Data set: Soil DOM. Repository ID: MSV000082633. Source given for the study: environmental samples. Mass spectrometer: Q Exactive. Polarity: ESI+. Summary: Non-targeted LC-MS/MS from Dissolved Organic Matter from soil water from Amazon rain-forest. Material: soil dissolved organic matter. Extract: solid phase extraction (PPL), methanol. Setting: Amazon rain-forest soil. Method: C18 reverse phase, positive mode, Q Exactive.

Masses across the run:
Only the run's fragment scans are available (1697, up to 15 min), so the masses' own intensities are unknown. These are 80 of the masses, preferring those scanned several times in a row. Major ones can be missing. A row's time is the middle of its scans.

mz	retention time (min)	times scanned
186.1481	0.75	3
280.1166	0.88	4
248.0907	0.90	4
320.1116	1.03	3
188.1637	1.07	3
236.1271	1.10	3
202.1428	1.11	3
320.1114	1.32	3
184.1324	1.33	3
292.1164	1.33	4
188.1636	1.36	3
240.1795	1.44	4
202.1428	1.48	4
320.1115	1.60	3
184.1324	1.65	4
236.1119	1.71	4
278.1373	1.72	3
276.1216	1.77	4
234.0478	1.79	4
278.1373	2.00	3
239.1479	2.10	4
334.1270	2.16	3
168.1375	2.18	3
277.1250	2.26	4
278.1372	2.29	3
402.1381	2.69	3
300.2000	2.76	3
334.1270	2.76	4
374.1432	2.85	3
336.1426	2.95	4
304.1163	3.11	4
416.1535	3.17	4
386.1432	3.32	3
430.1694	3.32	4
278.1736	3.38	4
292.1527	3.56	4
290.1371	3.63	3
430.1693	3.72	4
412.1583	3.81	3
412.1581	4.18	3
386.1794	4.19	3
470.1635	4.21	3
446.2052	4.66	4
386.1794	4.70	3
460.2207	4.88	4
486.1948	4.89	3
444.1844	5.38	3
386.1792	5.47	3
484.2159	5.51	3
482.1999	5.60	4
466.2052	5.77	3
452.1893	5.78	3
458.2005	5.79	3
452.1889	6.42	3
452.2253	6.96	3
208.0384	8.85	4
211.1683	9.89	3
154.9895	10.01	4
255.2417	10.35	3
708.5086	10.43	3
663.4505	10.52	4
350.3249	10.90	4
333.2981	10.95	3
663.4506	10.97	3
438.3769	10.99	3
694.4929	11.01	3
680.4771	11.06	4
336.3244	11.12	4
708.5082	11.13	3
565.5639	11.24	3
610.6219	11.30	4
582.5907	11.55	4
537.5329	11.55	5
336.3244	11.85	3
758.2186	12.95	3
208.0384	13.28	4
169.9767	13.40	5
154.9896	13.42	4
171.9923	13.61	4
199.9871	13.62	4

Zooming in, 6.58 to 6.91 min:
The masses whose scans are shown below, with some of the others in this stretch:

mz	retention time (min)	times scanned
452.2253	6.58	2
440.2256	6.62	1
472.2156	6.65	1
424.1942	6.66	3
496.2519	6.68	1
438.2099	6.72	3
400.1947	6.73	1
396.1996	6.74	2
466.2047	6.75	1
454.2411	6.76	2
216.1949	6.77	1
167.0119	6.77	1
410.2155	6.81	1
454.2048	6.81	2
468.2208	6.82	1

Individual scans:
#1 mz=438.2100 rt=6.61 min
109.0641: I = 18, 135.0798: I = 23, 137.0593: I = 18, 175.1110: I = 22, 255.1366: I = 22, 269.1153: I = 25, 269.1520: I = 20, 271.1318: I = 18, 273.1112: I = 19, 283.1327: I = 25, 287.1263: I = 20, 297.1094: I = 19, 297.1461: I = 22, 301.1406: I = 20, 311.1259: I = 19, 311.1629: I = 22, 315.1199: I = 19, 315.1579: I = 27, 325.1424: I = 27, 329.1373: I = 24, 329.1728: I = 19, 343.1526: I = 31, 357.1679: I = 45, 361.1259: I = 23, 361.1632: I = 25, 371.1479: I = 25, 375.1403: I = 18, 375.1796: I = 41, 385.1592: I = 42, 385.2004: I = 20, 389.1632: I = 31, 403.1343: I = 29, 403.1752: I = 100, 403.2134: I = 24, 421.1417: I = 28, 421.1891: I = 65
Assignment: Likely formula C22H28O8 ([M+NH4]+, ion C22H32NO8+).
Assigned peaks: m/z 109.0641 C7H9O+; m/z 135.0798 C9H11O+; m/z 137.0593 C8H9O2+; m/z 175.1110 C12H15O+; m/z 255.1366 C17H19O2+ (loss of C5H13NO6); m/z 269.1520 C18H21O2+ (loss of C4H11NO6); m/z 271.1318 C17H19O3+ (loss of C5H13NO5); m/z 273.1112 C16H17O4+ (loss of C6H15NO4); m/z 287.1263 C17H19O4+ (loss of C5H13NO4); m/z 311.1259 C19H19O4+; m/z 311.1629 C20H23O3+; m/z 315.1579 C19H23O4+ (loss of C3H9NO4); m/z 325.1424 C20H21O4+; m/z 329.1373 C19H21O5+; m/z 329.1728 C20H25O4+ (loss of C2H7NO4); m/z 343.1526 C20H23O5+; m/z 357.1679 C21H25O5+; m/z 361.1259 C19H21O7+; m/z 361.1632 C20H25O6+ (loss of C2H7NO2); m/z 371.1479 C21H23O6+; m/z 375.1796 C21H27O6+ (loss of CH5NO2)

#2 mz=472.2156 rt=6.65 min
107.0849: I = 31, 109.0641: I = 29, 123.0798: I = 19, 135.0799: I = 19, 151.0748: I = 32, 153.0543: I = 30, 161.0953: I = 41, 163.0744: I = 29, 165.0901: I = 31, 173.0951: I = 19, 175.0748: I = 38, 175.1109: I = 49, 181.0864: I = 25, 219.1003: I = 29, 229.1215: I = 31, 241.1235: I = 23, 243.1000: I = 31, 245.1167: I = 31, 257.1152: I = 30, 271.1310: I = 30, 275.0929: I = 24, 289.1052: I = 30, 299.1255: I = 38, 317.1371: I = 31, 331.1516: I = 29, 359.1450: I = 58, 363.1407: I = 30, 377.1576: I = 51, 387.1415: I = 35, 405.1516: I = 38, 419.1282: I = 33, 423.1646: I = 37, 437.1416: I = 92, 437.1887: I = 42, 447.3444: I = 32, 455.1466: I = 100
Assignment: Ion formula probably C22H34NO10+.

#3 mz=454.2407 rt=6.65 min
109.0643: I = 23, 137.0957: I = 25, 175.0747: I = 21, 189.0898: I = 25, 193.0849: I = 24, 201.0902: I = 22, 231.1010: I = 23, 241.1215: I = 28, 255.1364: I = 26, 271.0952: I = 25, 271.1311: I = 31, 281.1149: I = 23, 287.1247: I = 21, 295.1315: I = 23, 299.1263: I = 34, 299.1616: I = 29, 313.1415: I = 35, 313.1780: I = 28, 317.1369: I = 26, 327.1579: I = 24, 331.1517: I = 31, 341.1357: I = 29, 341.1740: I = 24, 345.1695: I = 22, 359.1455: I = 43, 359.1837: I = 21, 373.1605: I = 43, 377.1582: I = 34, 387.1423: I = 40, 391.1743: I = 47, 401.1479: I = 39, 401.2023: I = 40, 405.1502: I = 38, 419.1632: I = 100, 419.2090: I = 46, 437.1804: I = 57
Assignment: Composition C23H36NO8+; not identified further. Some main peaks are unassigned, so the spectrum may be mixed.

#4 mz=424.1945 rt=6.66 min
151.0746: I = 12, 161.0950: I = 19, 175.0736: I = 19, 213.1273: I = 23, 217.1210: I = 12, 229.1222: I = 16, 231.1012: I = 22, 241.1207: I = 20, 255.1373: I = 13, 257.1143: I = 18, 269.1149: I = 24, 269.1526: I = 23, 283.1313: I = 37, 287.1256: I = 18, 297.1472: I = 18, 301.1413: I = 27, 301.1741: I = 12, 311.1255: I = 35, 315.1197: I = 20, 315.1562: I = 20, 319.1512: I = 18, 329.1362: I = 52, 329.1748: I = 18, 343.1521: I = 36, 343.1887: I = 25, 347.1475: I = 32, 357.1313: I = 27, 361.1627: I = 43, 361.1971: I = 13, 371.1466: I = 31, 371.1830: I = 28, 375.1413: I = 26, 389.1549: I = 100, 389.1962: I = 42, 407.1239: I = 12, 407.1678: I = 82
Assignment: Likely formula C21H26O8 ([M+NH4]+, ion C21H30NO8+).
Assigned peaks: m/z 151.0746 C9H11O2+; m/z 161.0950 C11H13O+; m/z 213.1273 C15H17O+; m/z 217.1210 C14H17O2+; m/z 229.1222 C15H17O2+ (loss of C6H13NO6); m/z 231.1012 C14H15O3+ (loss of C7H15NO5); m/z 241.1207 C16H17O2+ (loss of C5H13NO6); m/z 255.1373 C17H19O2+ (loss of C4H11NO6); m/z 269.1526 C18H21O2+ (loss of C3H9NO6); m/z 283.1313 C18H19O3+; m/z 297.1472 C19H21O3+; m/z 301.1413 C18H21O4+ (loss of C3H9NO4); m/z 311.1255 C19H19O4+; m/z 329.1362 C19H21O5+; m/z 343.1521 C20H23O5+; m/z 347.1475 C19H23O6+ (loss of C2H7NO2); m/z 357.1313 C20H21O6+; m/z 361.1627 C20H25O6+ (loss of CH5NO2); m/z 371.1466 C21H23O6+ (loss of 2 H2O + NH3); m/z 375.1413 C20H23O7+; m/z 407.1678 C21H27O8+ (loss of NH3)

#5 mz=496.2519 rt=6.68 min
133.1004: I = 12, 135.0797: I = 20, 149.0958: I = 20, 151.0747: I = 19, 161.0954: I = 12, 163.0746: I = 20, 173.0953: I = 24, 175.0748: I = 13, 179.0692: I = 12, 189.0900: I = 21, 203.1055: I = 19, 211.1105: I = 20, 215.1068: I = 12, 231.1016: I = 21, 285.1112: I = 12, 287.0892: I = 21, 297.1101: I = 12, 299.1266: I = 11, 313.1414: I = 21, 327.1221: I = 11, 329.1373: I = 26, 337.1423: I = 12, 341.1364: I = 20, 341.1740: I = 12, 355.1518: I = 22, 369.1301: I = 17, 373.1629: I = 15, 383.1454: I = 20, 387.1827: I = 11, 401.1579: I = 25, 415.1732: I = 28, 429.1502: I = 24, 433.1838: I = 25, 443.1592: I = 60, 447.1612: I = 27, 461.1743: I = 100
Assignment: Ion formula probably C25H38NO9+.

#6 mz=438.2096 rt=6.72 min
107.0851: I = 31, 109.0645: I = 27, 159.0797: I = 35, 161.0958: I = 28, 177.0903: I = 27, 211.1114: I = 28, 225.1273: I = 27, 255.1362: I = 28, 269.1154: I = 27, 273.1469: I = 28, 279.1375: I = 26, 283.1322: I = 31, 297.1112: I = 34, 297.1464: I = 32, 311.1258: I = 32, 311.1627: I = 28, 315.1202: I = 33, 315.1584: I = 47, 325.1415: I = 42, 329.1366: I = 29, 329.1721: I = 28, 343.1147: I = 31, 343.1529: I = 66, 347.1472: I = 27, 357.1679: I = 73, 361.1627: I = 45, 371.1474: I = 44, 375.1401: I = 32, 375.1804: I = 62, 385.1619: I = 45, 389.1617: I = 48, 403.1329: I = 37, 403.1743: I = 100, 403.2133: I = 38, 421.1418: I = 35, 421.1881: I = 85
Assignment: Likely formula C22H28O8 ([M+NH4]+, ion C22H32NO8+).
Assigned peaks: m/z 107.0851 C8H11+; m/z 109.0645 C7H9O+; m/z 159.0797 C11H11O+; m/z 161.0958 C11H13O+; m/z 177.0903 C11H13O2+; m/z 211.1114 C15H15O+; m/z 225.1273 C16H17O+; m/z 255.1362 C17H19O2+ (loss of C5H13NO6); m/z 273.1469 C17H21O3+ (loss of C5H11NO5); m/z 279.1375 C19H19O2+; m/z 297.1464 C19H21O3+; m/z 311.1258 C19H19O4+; m/z 311.1627 C20H23O3+; m/z 315.1584 C19H23O4+ (loss of C3H9NO4); m/z 325.1415 C20H21O4+; m/z 329.1366 C19H21O5+; m/z 343.1529 C20H23O5+; m/z 347.1472 C19H23O6+ (loss of C3H9NO2); m/z 357.1679 C21H25O5+; m/z 361.1627 C20H25O6+ (loss of C2H7NO2); m/z 371.1474 C21H23O6+; m/z 385.1619 C22H25O6+ (loss of 2 H2O + NH3); m/z 403.1743 C22H27O7+ (loss of H2O + NH3)

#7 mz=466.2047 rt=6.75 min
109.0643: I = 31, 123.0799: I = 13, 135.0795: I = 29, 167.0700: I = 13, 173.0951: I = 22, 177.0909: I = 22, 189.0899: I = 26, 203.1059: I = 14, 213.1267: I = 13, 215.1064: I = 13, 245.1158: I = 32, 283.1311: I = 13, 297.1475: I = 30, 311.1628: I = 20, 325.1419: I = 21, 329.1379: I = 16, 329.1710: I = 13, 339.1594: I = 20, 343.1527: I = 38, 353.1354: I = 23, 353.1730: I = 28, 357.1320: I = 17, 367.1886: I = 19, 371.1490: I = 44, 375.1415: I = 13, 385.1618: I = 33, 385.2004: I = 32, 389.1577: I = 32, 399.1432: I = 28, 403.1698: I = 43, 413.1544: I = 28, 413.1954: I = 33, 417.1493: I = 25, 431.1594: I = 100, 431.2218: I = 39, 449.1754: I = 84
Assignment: Likely formula C23H28O9 ([M+NH4]+, ion C23H32NO9+).
Assigned peaks: m/z 109.0643 C7H9O+; m/z 123.0799 C8H11O+; m/z 135.0795 C9H11O+; m/z 167.0700 C9H11O3+; m/z 173.0951 C12H13O+; m/z 177.0909 C11H13O2+; m/z 189.0899 C12H13O2+; m/z 203.1059 C13H15O2+; m/z 213.1267 C15H17O+; m/z 215.1064 C14H15O2+; m/z 245.1158 C15H17O3+; m/z 283.1311 C18H19O3+ (loss of C5H13NO6); m/z 297.1475 C19H21O3+ (loss of C4H11NO6); m/z 311.1628 C20H23O3+ (loss of C3H9NO6); m/z 325.1419 C20H21O4+; m/z 329.1379 C19H21O5+ (loss of C4H11NO4); m/z 343.1527 C20H23O5+ (loss of C3H9NO4); m/z 353.1730 C22H25O4+; m/z 357.1320 C20H21O6+; m/z 375.1415 C20H23O7+ (loss of C3H9NO2); m/z 385.1618 C22H25O6+; m/z 389.1577 C21H25O7+ (loss of C2H7NO2); m/z 399.1432 C22H23O7+

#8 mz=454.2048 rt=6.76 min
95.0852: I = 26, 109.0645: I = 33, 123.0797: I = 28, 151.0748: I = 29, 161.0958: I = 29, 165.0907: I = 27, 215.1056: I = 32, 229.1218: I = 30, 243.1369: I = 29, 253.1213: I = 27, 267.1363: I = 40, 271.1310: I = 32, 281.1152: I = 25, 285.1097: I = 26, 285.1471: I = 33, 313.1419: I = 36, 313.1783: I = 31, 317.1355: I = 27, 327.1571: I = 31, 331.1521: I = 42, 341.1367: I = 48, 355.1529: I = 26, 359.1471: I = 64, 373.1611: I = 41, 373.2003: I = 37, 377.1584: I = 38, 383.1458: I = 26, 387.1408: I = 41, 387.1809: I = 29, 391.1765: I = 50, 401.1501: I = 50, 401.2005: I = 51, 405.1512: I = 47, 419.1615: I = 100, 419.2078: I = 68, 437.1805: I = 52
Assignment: Likely formula C22H28O9 ([M+NH4]+, ion C22H32NO9+).
Assigned peaks: m/z 95.0852 C7H11+; m/z 109.0645 C7H9O+; m/z 123.0797 C8H11O+; m/z 151.0748 C9H11O2+; m/z 161.0958 C11H13O+; m/z 165.0907 C10H13O2+; m/z 215.1056 C14H15O2+; m/z 229.1218 C15H17O2+; m/z 243.1369 C16H19O2+; m/z 271.1310 C17H19O3+ (loss of C5H13NO6); m/z 285.1471 C18H21O3+ (loss of C4H11NO6); m/z 313.1419 C19H21O4+; m/z 313.1783 C20H25O3+ (loss of C2H7NO6); m/z 327.1571 C20H23O4+; m/z 331.1521 C19H23O5+ (loss of C3H9NO4); m/z 341.1367 C20H21O5+; m/z 355.1529 C21H23O5+; m/z 359.1471 C20H23O6+; m/z 377.1584 C20H25O7+ (loss of C2H7NO2)

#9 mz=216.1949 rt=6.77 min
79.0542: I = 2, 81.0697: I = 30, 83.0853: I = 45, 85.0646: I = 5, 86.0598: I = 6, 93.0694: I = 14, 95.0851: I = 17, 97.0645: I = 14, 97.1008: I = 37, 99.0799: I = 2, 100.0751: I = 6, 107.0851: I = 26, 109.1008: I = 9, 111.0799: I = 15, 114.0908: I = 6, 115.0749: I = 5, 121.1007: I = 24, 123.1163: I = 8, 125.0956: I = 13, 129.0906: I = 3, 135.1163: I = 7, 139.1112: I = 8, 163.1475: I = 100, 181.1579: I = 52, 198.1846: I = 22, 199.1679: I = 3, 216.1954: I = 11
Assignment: Composition C12H26NO2+; not identified further.
Assigned peaks: m/z 81.0697 C6H9+; m/z 83.0853 C6H11+ (loss of C6H15NO2); m/z 85.0646 C5H9O+ (loss of C7H17NO); m/z 86.0598 C4H8NO+ (loss of C8H18O); m/z 93.0694 C7H9+; m/z 95.0851 C7H11+; m/z 97.0645 C6H9O+; m/z 97.1008 C7H13+ (loss of C5H13NO2); m/z 100.0751 C5H10NO+ (loss of C7H16O); m/z 107.0851 C8H11+; m/z 109.1008 C8H13+; m/z 111.0799 C7H11O+; m/z 114.0908 C6H12NO+ (loss of C6H14O); m/z 115.0749 C6H11O2+ (loss of C6H15N); m/z 121.1007 C9H13+; m/z 123.1163 C9H15+; m/z 135.1163 C10H15+; m/z 139.1112 C9H15O+; m/z 163.1475 C12H19+ (loss of 2 H2O + NH3); m/z 181.1579 C12H21O+ (loss of H2O + NH3); m/z 198.1846 C12H24NO+ (loss of H2O); m/z 216.1954 precursor

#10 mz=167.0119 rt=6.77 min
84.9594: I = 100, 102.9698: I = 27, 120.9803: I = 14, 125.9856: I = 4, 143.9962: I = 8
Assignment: Reads as inorganic or metal-containing ion.

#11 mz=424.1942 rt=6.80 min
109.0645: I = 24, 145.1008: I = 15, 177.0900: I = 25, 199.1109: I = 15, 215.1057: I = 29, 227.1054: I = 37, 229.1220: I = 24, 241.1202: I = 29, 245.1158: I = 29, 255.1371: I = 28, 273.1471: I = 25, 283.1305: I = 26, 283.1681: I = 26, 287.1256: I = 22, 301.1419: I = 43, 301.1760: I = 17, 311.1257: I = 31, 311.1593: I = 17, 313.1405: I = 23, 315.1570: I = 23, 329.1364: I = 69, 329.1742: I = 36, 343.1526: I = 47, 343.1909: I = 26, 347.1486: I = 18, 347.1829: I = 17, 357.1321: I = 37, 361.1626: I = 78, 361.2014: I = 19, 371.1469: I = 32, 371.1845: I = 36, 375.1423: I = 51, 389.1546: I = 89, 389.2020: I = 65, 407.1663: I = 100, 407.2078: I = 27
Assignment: Likely formula C21H26O8 ([M+NH4]+, ion C21H30NO8+).
Assigned peaks: m/z 109.0645 C7H9O+; m/z 145.1008 C11H13+; m/z 177.0900 C11H13O2+; m/z 199.1109 C14H15O+; m/z 215.1057 C14H15O2+; m/z 227.1054 C15H15O2+ (loss of C6H15NO6); m/z 229.1220 C15H17O2+ (loss of C6H13NO6); m/z 245.1158 C15H17O3+ (loss of C6H13NO5); m/z 255.1371 C17H19O2+ (loss of C4H11NO6); m/z 273.1471 C17H21O3+ (loss of C4H9NO5); m/z 283.1681 C19H23O2+ (loss of C2H7NO6); m/z 287.1256 C17H19O4+ (loss of C4H11NO4); m/z 301.1419 C18H21O4+ (loss of C3H9NO4); m/z 311.1257 C19H19O4+; m/z 315.1570 C19H23O4+ (loss of C2H7NO4); m/z 329.1364 C19H21O5+; m/z 329.1742 C20H25O4+ (loss of CH5NO4); m/z 343.1526 C20H23O5+; m/z 347.1829 C20H27O5+ (loss of CH3NO3); m/z 357.1321 C20H21O6+; m/z 361.1626 C20H25O6+ (loss of CH5NO2); m/z 371.1469 C21H23O6+ (loss of 2 H2O + NH3); m/z 375.1423 C20H23O7+

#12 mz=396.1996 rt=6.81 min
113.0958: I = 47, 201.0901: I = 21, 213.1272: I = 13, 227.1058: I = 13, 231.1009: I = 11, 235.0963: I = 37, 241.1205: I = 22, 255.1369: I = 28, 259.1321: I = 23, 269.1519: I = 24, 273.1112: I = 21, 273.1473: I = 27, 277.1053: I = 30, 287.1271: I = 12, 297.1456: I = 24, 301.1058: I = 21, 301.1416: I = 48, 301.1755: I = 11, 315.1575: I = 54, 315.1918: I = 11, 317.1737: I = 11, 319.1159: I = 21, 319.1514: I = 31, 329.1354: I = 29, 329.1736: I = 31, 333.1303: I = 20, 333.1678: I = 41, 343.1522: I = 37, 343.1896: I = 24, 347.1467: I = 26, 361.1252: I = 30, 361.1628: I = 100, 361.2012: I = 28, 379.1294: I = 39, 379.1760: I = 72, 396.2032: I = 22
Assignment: Likely formula C20H26O7 ([M+NH4]+, ion C20H30NO7+).
Assigned peaks: m/z 113.0958 C7H13O+; m/z 201.0901 C13H13O2+ (loss of C7H17NO5); m/z 213.1272 C15H17O+ (loss of C5H13NO6); m/z 231.1009 C14H15O3+ (loss of C6H15NO4); m/z 235.0963 C13H15O4+ (loss of C7H15NO3); m/z 255.1369 C17H19O2+; m/z 259.1321 C16H19O3+ (loss of C4H11NO4); m/z 269.1519 C18H21O2+; m/z 273.1473 C17H21O3+ (loss of C3H9NO4); m/z 277.1053 C15H17O5+ (loss of C5H13NO2); m/z 287.1271 C17H19O4+; m/z 301.1058 C17H17O5+; m/z 301.1416 C18H21O4+; m/z 315.1575 C19H23O4+; m/z 317.1737 C19H25O4+ (loss of CH5NO3); m/z 319.1159 C17H19O6+; m/z 333.1678 C19H25O5+ (loss of CH5NO2); m/z 343.1522 C20H23O5+ (loss of 2 H2O + NH3); m/z 347.1467 C19H23O6+; m/z 361.1628 C20H25O6+ (loss of H2O + NH3); m/z 396.2032 precursor

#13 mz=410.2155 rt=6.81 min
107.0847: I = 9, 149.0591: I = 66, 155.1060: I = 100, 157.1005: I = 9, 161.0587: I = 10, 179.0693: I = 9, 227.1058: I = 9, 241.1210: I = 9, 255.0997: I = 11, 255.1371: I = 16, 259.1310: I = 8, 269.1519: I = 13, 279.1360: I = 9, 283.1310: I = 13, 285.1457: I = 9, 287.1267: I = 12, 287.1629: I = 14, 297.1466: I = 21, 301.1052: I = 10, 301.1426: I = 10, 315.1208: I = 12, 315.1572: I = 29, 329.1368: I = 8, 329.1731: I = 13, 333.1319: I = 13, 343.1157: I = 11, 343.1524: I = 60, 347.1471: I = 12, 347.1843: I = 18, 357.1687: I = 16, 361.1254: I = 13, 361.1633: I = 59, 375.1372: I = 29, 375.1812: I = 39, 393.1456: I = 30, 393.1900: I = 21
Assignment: Likely formula C21H28O7 ([M+NH4]+, ion C21H32NO7+).
Assigned peaks: m/z 107.0847 C8H11+; m/z 149.0591 C9H9O2+; m/z 155.1060 C9H15O2+; m/z 157.1005 C12H13+; m/z 161.0587 C10H9O2+; m/z 179.0693 C10H11O3+; m/z 259.1310 C16H19O3+ (loss of C5H13NO4); m/z 269.1519 C18H21O2+; m/z 279.1360 C19H19O2+; m/z 283.1310 C18H19O3+; m/z 287.1629 C18H23O3+ (loss of C3H9NO4); m/z 297.1466 C19H21O3+; m/z 301.1426 C18H21O4+; m/z 315.1208 C18H19O5+; m/z 315.1572 C19H23O4+; m/z 329.1368 C19H21O5+; m/z 329.1731 C20H25O4+; m/z 333.1319 C18H21O6+; m/z 343.1524 C20H23O5+; m/z 347.1471 C19H23O6+; m/z 347.1843 C20H27O5+ (loss of CH5NO2); m/z 357.1687 C21H25O5+ (loss of 2 H2O + NH3); m/z 361.1633 C20H25O6+; m/z 393.1900 C21H29O7+ (loss of NH3)

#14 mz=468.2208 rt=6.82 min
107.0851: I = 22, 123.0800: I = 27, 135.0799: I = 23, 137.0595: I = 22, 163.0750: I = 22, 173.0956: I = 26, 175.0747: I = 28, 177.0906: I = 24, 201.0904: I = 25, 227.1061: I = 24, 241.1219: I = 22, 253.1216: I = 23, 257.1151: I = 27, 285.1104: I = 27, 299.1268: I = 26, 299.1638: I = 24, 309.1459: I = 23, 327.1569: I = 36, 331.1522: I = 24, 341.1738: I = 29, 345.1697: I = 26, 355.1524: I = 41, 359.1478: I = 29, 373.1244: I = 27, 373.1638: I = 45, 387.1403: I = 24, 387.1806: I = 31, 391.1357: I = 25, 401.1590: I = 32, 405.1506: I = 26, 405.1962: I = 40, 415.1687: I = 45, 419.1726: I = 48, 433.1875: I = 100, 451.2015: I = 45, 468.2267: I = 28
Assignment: Ion formula probably C23H34NO9+.
Assigned peaks: m/z 107.0851 C8H11+; m/z 123.0800 C8H11O+; m/z 135.0799 C9H11O+; m/z 137.0595 C8H9O2+; m/z 163.0750 C10H11O2+; m/z 173.0956 C12H13O+; m/z 175.0747 C11H11O2+; m/z 177.0906 C11H13O2+; m/z 201.0904 C13H13O2+; m/z 227.1061 C15H15O2+; m/z 241.1219 C16H17O2+; m/z 253.1216 C17H17O2+; m/z 299.1638 C19H23O3+ (loss of C4H11NO6); m/z 327.1569 C20H23O4+; m/z 331.1522 C19H23O5+ (loss of C4H11NO4); m/z 341.1738 C21H25O4+; m/z 355.1524 C21H23O5+; m/z 359.1478 C20H23O6+; m/z 373.1638 C21H25O6+; m/z 401.1590 C22H25O7+

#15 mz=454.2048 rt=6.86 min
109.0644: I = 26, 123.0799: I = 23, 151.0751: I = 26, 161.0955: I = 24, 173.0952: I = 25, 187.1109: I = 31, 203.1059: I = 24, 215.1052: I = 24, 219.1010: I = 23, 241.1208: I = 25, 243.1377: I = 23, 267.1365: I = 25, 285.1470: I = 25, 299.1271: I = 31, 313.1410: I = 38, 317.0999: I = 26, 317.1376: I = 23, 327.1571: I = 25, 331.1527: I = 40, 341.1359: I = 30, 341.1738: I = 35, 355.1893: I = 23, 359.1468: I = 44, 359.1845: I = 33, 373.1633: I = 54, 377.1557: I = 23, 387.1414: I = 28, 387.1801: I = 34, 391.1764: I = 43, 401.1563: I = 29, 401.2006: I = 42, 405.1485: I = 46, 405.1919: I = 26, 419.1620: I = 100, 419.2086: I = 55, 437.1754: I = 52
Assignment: Likely formula C22H28O9 ([M+NH4]+, ion C22H32NO9+).
Assigned peaks: m/z 109.0644 C7H9O+; m/z 123.0799 C8H11O+; m/z 151.0751 C9H11O2+; m/z 161.0955 C11H13O+; m/z 173.0952 C12H13O+; m/z 187.1109 C13H15O+; m/z 203.1059 C13H15O2+; m/z 215.1052 C14H15O2+; m/z 219.1010 C13H15O3+; m/z 241.1208 C16H17O2+; m/z 243.1377 C16H19O2+; m/z 285.1470 C18H21O3+ (loss of C4H11NO6); m/z 317.1376 C18H21O5+ (loss of C4H11NO4); m/z 327.1571 C20H23O4+; m/z 331.1527 C19H23O5+ (loss of C3H9NO4); m/z 341.1359 C20H21O5+; m/z 341.1738 C21H25O4+; m/z 359.1468 C20H23O6+; m/z 359.1845 C21H27O5+ (loss of CH5NO4); m/z 373.1633 C21H25O6+; m/z 387.1414 C21H23O7+

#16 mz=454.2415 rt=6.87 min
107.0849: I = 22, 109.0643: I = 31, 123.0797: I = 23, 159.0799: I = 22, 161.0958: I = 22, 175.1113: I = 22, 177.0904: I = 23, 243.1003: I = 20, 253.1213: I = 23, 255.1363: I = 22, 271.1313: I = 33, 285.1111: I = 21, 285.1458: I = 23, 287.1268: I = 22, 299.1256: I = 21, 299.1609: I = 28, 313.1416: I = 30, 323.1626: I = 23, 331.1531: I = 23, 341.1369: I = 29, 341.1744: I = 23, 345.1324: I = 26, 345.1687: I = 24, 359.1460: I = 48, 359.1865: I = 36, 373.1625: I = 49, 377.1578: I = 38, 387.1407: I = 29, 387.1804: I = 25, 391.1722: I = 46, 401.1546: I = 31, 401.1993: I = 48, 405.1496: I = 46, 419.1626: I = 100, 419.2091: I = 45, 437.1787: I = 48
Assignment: Likely formula C23H32O8 ([M+NH4]+, ion C23H36NO8+).

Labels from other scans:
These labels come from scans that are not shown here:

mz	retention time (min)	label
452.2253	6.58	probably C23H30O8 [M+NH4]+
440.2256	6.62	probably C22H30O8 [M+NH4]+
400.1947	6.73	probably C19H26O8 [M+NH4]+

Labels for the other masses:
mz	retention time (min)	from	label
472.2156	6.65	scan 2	tentatively C22H34NO10+
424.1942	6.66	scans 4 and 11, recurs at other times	probably C21H26O8 [M+NH4]+ (perhaps background, or a peak's tail)
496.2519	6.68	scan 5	tentatively C25H38NO9+
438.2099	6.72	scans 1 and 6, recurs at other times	probably C22H28O8 [M+NH4]+ (perhaps background, or a peak's tail)
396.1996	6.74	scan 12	probably C20H26O7 [M+NH4]+
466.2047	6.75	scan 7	probably C23H28O9 [M+NH4]+
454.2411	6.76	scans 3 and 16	probably C23H32O8 [M+NH4]+
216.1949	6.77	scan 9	C12H26NO2+
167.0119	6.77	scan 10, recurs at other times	probably an inorganic or metal-containing ion (perhaps background, or a peak's tail)
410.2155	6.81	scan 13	probably C21H28O7 [M+NH4]+
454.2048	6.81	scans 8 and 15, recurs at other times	probably C22H28O9 [M+NH4]+ (perhaps background, or a peak's tail)
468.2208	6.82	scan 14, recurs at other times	tentatively C23H34NO9+ (perhaps background, or a peak's tail)